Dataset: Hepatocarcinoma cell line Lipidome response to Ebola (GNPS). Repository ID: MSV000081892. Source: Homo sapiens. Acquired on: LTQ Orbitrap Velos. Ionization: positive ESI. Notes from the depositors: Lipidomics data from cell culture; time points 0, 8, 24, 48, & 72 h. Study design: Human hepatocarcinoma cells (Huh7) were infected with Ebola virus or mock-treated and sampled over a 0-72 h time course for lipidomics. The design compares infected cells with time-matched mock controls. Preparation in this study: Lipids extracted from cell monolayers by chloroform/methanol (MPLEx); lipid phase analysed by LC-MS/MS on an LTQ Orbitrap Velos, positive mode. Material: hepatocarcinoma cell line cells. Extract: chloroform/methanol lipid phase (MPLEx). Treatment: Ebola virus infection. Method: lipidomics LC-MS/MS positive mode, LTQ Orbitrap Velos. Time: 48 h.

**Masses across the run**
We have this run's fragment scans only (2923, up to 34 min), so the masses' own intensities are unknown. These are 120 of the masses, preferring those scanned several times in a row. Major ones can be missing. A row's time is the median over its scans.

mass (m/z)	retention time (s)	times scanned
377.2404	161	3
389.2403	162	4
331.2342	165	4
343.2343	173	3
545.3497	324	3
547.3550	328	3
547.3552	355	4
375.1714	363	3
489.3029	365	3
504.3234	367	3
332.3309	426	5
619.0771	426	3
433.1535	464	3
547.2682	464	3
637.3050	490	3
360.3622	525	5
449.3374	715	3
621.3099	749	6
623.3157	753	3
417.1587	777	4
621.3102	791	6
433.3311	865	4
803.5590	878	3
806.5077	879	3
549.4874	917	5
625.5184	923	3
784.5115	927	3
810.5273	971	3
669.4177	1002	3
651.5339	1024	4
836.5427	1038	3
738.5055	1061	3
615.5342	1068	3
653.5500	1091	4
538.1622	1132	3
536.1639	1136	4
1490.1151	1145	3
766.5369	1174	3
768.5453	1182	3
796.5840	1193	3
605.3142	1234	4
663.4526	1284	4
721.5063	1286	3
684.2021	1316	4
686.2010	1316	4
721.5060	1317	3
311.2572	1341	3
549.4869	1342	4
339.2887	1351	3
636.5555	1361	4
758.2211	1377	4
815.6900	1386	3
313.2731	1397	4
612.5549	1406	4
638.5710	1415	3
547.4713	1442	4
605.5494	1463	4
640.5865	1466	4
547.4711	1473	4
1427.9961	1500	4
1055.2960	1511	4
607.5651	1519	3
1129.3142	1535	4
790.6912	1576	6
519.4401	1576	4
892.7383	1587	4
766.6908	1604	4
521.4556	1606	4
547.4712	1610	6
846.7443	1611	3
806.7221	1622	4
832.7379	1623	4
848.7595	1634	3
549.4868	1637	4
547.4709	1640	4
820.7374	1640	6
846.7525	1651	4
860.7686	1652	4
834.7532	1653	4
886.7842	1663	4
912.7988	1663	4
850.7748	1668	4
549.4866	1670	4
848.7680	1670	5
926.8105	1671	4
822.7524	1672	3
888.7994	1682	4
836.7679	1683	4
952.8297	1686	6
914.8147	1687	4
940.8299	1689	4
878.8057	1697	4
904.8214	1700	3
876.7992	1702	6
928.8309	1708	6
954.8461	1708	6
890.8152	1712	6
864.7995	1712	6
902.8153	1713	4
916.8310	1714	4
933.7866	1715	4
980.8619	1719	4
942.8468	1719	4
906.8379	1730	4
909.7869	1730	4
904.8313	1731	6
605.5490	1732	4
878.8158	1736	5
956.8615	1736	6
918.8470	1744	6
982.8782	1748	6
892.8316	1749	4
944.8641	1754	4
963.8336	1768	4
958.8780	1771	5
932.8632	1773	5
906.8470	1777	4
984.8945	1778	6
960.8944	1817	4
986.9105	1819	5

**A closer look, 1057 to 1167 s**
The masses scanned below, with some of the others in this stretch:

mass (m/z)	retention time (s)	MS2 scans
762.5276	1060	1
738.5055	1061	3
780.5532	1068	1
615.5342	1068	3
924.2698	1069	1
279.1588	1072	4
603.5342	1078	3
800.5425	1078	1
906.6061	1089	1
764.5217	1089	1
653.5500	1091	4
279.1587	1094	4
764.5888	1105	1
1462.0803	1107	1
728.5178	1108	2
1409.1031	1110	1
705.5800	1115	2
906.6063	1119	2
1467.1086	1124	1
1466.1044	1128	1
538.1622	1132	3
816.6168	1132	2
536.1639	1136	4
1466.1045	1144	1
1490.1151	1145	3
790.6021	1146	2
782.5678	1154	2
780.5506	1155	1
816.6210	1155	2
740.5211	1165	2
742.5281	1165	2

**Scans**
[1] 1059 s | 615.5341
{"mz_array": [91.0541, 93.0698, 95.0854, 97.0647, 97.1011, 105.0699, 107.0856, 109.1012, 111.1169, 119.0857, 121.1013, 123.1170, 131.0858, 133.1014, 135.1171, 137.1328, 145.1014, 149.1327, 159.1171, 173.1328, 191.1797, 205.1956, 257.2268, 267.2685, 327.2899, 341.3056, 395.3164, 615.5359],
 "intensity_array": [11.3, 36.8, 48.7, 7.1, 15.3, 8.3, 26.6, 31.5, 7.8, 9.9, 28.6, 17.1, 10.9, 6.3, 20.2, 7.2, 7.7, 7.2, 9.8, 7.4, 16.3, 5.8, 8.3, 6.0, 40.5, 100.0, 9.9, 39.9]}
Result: Ion formula probably C40H71O4+. Confidence 0.87. Likely class: Glycerolipids.
Fragment ions:
  91.0541: C7H7+
  93.0698: C7H9+
  95.0854: C7H11+
  97.0647: C6H9O+
  97.1011: C7H13+
  105.0699: C8H9+
  107.0856: C8H11+
  109.1012: C8H13+
  111.1169: C8H15+
  119.0857: C9H11+
  121.1013: C9H13+
  123.1170: C9H15+
  131.0858: C10H11+
  133.1014: C10H13+
  135.1171: C10H15+
  137.1328: C10H17+
  145.1014: C11H13+
  149.1327: C11H17+
  159.1171: C12H15+
  173.1328: C13H17+
  191.1797: C14H23+
  205.1956: C15H25+
  257.2268: C19H29+
  267.2685: C18H35O+
  327.2899: C20H39O3+
  341.3056: C21H41O3+
  395.3164: C24H43O4+
  615.5359: C40H71O4+ (precursor)

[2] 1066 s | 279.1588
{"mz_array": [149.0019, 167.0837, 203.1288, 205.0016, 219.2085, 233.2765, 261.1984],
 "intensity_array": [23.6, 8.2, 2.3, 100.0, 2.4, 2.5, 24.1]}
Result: The ion is C16H23O4+. A better scan would help confirm this. Much of the strong signal is not assigned to this ion.

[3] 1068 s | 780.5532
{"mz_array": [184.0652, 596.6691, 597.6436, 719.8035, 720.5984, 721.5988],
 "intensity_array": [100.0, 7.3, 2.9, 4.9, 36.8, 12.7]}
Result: Ion formula probably C44H79NO8P+. Confidence 0.81.

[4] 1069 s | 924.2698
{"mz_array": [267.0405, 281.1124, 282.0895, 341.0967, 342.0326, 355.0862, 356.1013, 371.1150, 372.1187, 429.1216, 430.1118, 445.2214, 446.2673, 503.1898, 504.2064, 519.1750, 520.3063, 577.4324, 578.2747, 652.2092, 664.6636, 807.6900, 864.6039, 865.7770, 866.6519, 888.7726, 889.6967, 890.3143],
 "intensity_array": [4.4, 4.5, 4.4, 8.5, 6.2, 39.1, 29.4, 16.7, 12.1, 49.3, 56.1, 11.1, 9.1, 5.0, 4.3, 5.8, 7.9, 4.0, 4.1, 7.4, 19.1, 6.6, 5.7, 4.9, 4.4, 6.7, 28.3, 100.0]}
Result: Likely siloxane background ion. A better scan would help confirm this. Confidence 0.93.

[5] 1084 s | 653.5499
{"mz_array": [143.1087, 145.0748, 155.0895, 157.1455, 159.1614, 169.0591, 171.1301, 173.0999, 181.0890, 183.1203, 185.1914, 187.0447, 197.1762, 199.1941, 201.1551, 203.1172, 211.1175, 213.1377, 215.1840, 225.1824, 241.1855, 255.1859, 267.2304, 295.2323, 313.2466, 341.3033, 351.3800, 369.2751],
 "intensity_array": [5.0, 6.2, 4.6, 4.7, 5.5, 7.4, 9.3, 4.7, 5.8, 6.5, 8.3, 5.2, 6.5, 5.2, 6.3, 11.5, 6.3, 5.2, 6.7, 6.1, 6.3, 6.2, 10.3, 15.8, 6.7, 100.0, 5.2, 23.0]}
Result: The ion is C43H73O4+. A better scan would help confirm this.

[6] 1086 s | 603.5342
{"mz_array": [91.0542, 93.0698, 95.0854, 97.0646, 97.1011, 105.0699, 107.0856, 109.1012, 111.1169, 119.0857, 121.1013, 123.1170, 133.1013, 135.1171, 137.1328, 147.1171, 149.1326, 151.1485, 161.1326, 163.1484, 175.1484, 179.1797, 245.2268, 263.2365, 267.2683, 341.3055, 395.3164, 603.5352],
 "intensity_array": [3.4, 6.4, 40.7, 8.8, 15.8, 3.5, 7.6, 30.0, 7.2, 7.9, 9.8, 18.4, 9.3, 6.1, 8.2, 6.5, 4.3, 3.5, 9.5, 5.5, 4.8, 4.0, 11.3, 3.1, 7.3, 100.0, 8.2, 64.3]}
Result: Likely formula C39H72O5 ([M+H-H2O]+, ion C39H71O4+). Confidence 0.83. Likely class: Glycerolipids.
Fragment ions:
  93.0698: C7H9+
  95.0854: C7H11+
  97.0646: C6H9O+
  97.1011: C7H13+
  107.0856: C8H11+
  109.1012: C8H13+
  111.1169: C8H15+
  119.0857: C9H11+
  121.1013: C9H13+
  123.1170: C9H15+
  133.1013: C10H13+
  135.1171: C10H15+
  137.1328: C10H17+
  147.1171: C11H15+
  149.1326: C11H17+
  161.1326: C12H17+
  163.1484: C12H19+
  175.1484: C13H19+
  245.2268: C18H29+
  267.2683: C18H35O+
  341.3055: C21H41O3+
  395.3164: C24H43O4+
  603.5352: C39H71O4+ (precursor)

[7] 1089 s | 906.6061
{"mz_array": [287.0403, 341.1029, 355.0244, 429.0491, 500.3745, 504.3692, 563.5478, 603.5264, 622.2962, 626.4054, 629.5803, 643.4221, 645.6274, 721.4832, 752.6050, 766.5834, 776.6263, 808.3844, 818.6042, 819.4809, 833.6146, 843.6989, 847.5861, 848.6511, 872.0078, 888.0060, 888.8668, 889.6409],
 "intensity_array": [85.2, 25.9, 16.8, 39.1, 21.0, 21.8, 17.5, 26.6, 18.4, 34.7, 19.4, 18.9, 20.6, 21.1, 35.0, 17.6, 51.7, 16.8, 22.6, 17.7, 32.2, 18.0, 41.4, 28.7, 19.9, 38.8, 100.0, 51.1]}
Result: Ion formula probably C47H89NO13P+.

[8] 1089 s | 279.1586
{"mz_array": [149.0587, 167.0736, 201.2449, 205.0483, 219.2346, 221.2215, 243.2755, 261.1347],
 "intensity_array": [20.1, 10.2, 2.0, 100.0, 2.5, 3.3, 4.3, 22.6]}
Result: The ion is C16H23O4+. A better scan would help confirm this. Much of the strong signal is not assigned to this ion.

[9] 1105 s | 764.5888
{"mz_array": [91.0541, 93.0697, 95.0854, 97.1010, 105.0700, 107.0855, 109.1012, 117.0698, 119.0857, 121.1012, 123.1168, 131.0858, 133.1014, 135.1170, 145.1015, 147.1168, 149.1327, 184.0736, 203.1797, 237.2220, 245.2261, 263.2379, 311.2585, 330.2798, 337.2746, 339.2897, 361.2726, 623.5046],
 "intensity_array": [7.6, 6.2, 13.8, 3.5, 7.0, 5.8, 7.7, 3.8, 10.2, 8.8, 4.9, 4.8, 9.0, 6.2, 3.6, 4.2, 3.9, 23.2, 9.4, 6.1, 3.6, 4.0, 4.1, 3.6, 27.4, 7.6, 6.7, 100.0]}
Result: Fragments with one fitting formula: 135.1170 C10H15+, 133.1014 C10H13+, 121.1012 C9H13+, 119.0857 C9H11+, 109.1012 C8H13+, 107.0855 C8H11+, 105.0700 C8H9+, 95.0854 C7H11+, 93.0697 C7H9+, 91.0541 C7H7+. Formula: undetermined. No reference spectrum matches.

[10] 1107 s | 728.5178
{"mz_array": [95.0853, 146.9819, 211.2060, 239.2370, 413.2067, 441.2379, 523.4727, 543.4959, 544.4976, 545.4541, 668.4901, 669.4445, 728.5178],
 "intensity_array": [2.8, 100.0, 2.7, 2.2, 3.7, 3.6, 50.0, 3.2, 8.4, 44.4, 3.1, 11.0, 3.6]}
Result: Likely formula C38H76NO8P ([M+Na]+, ion C38H76NNaO8P+). Confidence 0.90. Likely class: Glycerophospholipids.
Fragment ions:
  146.9819: C2H5NaO4P+
  523.4727: C33H63O4+
  545.4541: C33H62NaO4+
  669.4445: C35H67NaO8P+
  728.5178: C38H76NNaO8P+ (precursor)

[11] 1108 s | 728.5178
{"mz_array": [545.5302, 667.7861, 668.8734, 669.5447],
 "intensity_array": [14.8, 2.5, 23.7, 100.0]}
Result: The ion is C38H76NNaO8P+. A better scan would help confirm this. Much of the strong signal is not assigned to this ion.

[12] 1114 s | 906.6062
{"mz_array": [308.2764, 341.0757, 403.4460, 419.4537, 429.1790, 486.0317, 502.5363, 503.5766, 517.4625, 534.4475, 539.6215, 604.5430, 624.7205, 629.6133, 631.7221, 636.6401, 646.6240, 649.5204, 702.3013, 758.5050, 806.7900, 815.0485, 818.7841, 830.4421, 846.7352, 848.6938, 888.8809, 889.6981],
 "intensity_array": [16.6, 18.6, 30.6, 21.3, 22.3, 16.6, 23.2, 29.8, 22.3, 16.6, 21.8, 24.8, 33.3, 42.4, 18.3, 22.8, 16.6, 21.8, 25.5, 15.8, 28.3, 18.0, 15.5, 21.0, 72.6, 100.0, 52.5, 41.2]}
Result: Ion formula probably C47H89NO13P+. This ion alone may not settle the call.

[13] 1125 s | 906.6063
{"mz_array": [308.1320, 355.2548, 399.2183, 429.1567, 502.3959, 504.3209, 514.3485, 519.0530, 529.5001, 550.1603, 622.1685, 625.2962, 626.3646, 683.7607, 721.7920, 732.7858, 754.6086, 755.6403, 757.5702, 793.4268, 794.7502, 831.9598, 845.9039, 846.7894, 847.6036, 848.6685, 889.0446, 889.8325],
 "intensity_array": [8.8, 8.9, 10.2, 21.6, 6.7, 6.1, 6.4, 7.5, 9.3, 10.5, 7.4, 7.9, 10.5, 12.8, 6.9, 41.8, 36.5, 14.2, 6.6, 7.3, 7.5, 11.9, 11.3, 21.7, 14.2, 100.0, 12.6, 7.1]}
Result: Ion formula probably C47H89NO13P+. A better scan would help confirm this. Much of the strong signal is not assigned to this ion.

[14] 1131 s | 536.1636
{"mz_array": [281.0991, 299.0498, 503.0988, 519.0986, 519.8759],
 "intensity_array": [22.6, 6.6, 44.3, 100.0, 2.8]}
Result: Likely siloxane background ion. A better scan would help confirm this. Confidence 0.93.

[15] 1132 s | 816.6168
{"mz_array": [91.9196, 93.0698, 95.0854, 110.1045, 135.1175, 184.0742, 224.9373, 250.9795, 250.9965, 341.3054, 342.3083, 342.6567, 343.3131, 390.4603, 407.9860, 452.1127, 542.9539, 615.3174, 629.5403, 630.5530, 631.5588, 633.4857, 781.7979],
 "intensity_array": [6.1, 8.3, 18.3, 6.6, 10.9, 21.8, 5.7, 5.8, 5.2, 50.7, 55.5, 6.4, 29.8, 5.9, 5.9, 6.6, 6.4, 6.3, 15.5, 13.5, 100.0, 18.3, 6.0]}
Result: Fragments with one fitting formula: 135.1175 C10H15+, 95.0854 C7H11+, 93.0698 C7H9+. Formula: undetermined. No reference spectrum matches.

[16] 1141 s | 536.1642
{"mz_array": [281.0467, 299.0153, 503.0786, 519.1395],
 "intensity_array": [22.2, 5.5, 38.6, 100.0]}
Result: Likely siloxane background ion. A better scan would help confirm this. Confidence 0.93.

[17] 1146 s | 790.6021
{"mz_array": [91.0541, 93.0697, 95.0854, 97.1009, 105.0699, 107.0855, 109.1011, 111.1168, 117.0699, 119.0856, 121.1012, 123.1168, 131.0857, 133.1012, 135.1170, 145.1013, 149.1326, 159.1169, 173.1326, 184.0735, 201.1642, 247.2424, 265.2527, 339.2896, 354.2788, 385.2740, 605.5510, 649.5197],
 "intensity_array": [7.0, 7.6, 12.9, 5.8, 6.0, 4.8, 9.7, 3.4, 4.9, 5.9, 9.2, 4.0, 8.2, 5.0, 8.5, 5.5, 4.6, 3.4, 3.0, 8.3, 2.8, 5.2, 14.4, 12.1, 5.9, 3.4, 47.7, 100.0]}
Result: Fragments with one fitting formula: 145.1013 C11H13+, 135.1170 C10H15+, 133.1012 C10H13+, 131.0857 C10H11+, 121.1012 C9H13+, 119.0856 C9H11+, 109.1011 C8H13+, 105.0699 C8H9+, 97.1009 C7H13+, 95.0854 C7H11+, 93.0697 C7H9+, 91.0541 C7H7+. Formula: undetermined. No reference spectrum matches.

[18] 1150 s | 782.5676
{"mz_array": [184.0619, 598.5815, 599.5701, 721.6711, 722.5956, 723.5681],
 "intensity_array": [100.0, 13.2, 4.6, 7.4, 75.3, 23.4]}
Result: Ion formula probably C44H81NO8P+.

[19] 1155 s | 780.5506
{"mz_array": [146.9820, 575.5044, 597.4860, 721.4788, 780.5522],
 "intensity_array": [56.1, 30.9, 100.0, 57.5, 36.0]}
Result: Likely formula C42H80NO8P ([M+Na]+, ion C42H80NNaO8P+). Confidence 0.83. Likely class: Glycerophospholipids.
Fragment ions:
  146.9820: C2H5NaO4P+
  575.5044: C37H67O4+
  721.4788: C39H71NaO8P+
  780.5522: C42H80NNaO8P+ (precursor)

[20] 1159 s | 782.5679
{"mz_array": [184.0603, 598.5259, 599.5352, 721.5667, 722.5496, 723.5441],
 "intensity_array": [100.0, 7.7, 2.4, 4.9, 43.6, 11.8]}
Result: Likely the lipid PC 36:4 (C44H80NO8P, [M+H]+). Confidence 0.76.
Fragment ions:
  184.0603: C8H10NO4+
  722.5496: C42H77NO6P+

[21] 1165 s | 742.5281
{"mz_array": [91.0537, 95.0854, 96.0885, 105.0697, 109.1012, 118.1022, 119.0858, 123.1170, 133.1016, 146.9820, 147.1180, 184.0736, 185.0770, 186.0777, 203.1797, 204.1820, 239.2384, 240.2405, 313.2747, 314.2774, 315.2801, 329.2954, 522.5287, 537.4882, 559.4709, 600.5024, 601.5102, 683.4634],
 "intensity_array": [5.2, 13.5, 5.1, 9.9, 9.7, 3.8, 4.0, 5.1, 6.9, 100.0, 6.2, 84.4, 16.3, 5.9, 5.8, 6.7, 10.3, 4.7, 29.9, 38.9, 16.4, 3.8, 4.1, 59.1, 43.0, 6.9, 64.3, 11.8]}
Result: Ion formula probably C41H75NO8P+. The selected precursor is its M+2 isotope peak. Confidence 0.82.

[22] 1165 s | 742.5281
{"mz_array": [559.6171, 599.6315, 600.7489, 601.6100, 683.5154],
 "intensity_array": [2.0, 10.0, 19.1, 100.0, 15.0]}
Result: The ion is C41H75NO8P+. The selected precursor is its M+2 isotope peak.

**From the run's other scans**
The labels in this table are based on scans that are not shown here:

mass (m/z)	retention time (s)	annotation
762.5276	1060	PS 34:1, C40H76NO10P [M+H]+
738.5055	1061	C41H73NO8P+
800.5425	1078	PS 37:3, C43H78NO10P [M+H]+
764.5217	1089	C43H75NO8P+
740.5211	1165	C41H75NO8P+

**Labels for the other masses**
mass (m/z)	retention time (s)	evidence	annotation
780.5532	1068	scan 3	tentatively C44H79NO8P+
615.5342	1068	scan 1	tentatively C40H71O4+
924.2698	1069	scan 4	probably a siloxane background ion
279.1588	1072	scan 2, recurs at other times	probably C16H23O4+ (the spectrum may be mixed) (perhaps background, or a peak's tail)
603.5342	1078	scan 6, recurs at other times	probably C39H72O5 [M+H-H2O]+ (perhaps background, or a peak's tail)
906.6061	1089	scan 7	tentatively C47H89NO13P+
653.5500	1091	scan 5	probably C43H73O4+
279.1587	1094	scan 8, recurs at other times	probably C16H23O4+ (the spectrum may be mixed) (perhaps background, or a peak's tail)
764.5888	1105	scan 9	unlabelled
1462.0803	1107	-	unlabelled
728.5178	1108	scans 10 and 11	probably C38H76NO8P [M+Na]+
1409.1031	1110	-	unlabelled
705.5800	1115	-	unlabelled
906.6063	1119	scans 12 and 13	tentatively C47H89NO13P+
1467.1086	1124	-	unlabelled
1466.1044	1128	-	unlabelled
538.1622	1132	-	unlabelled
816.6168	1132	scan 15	unlabelled
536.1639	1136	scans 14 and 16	probably a siloxane background ion
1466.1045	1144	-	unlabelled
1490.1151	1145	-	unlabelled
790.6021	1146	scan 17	unlabelled
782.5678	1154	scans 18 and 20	likely PC 36:4, C44H80NO8P [M+H]+
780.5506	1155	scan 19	probably C42H80NO8P [M+Na]+
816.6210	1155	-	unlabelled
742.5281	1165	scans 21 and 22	perhaps an isotope peak of C41H75NO8P+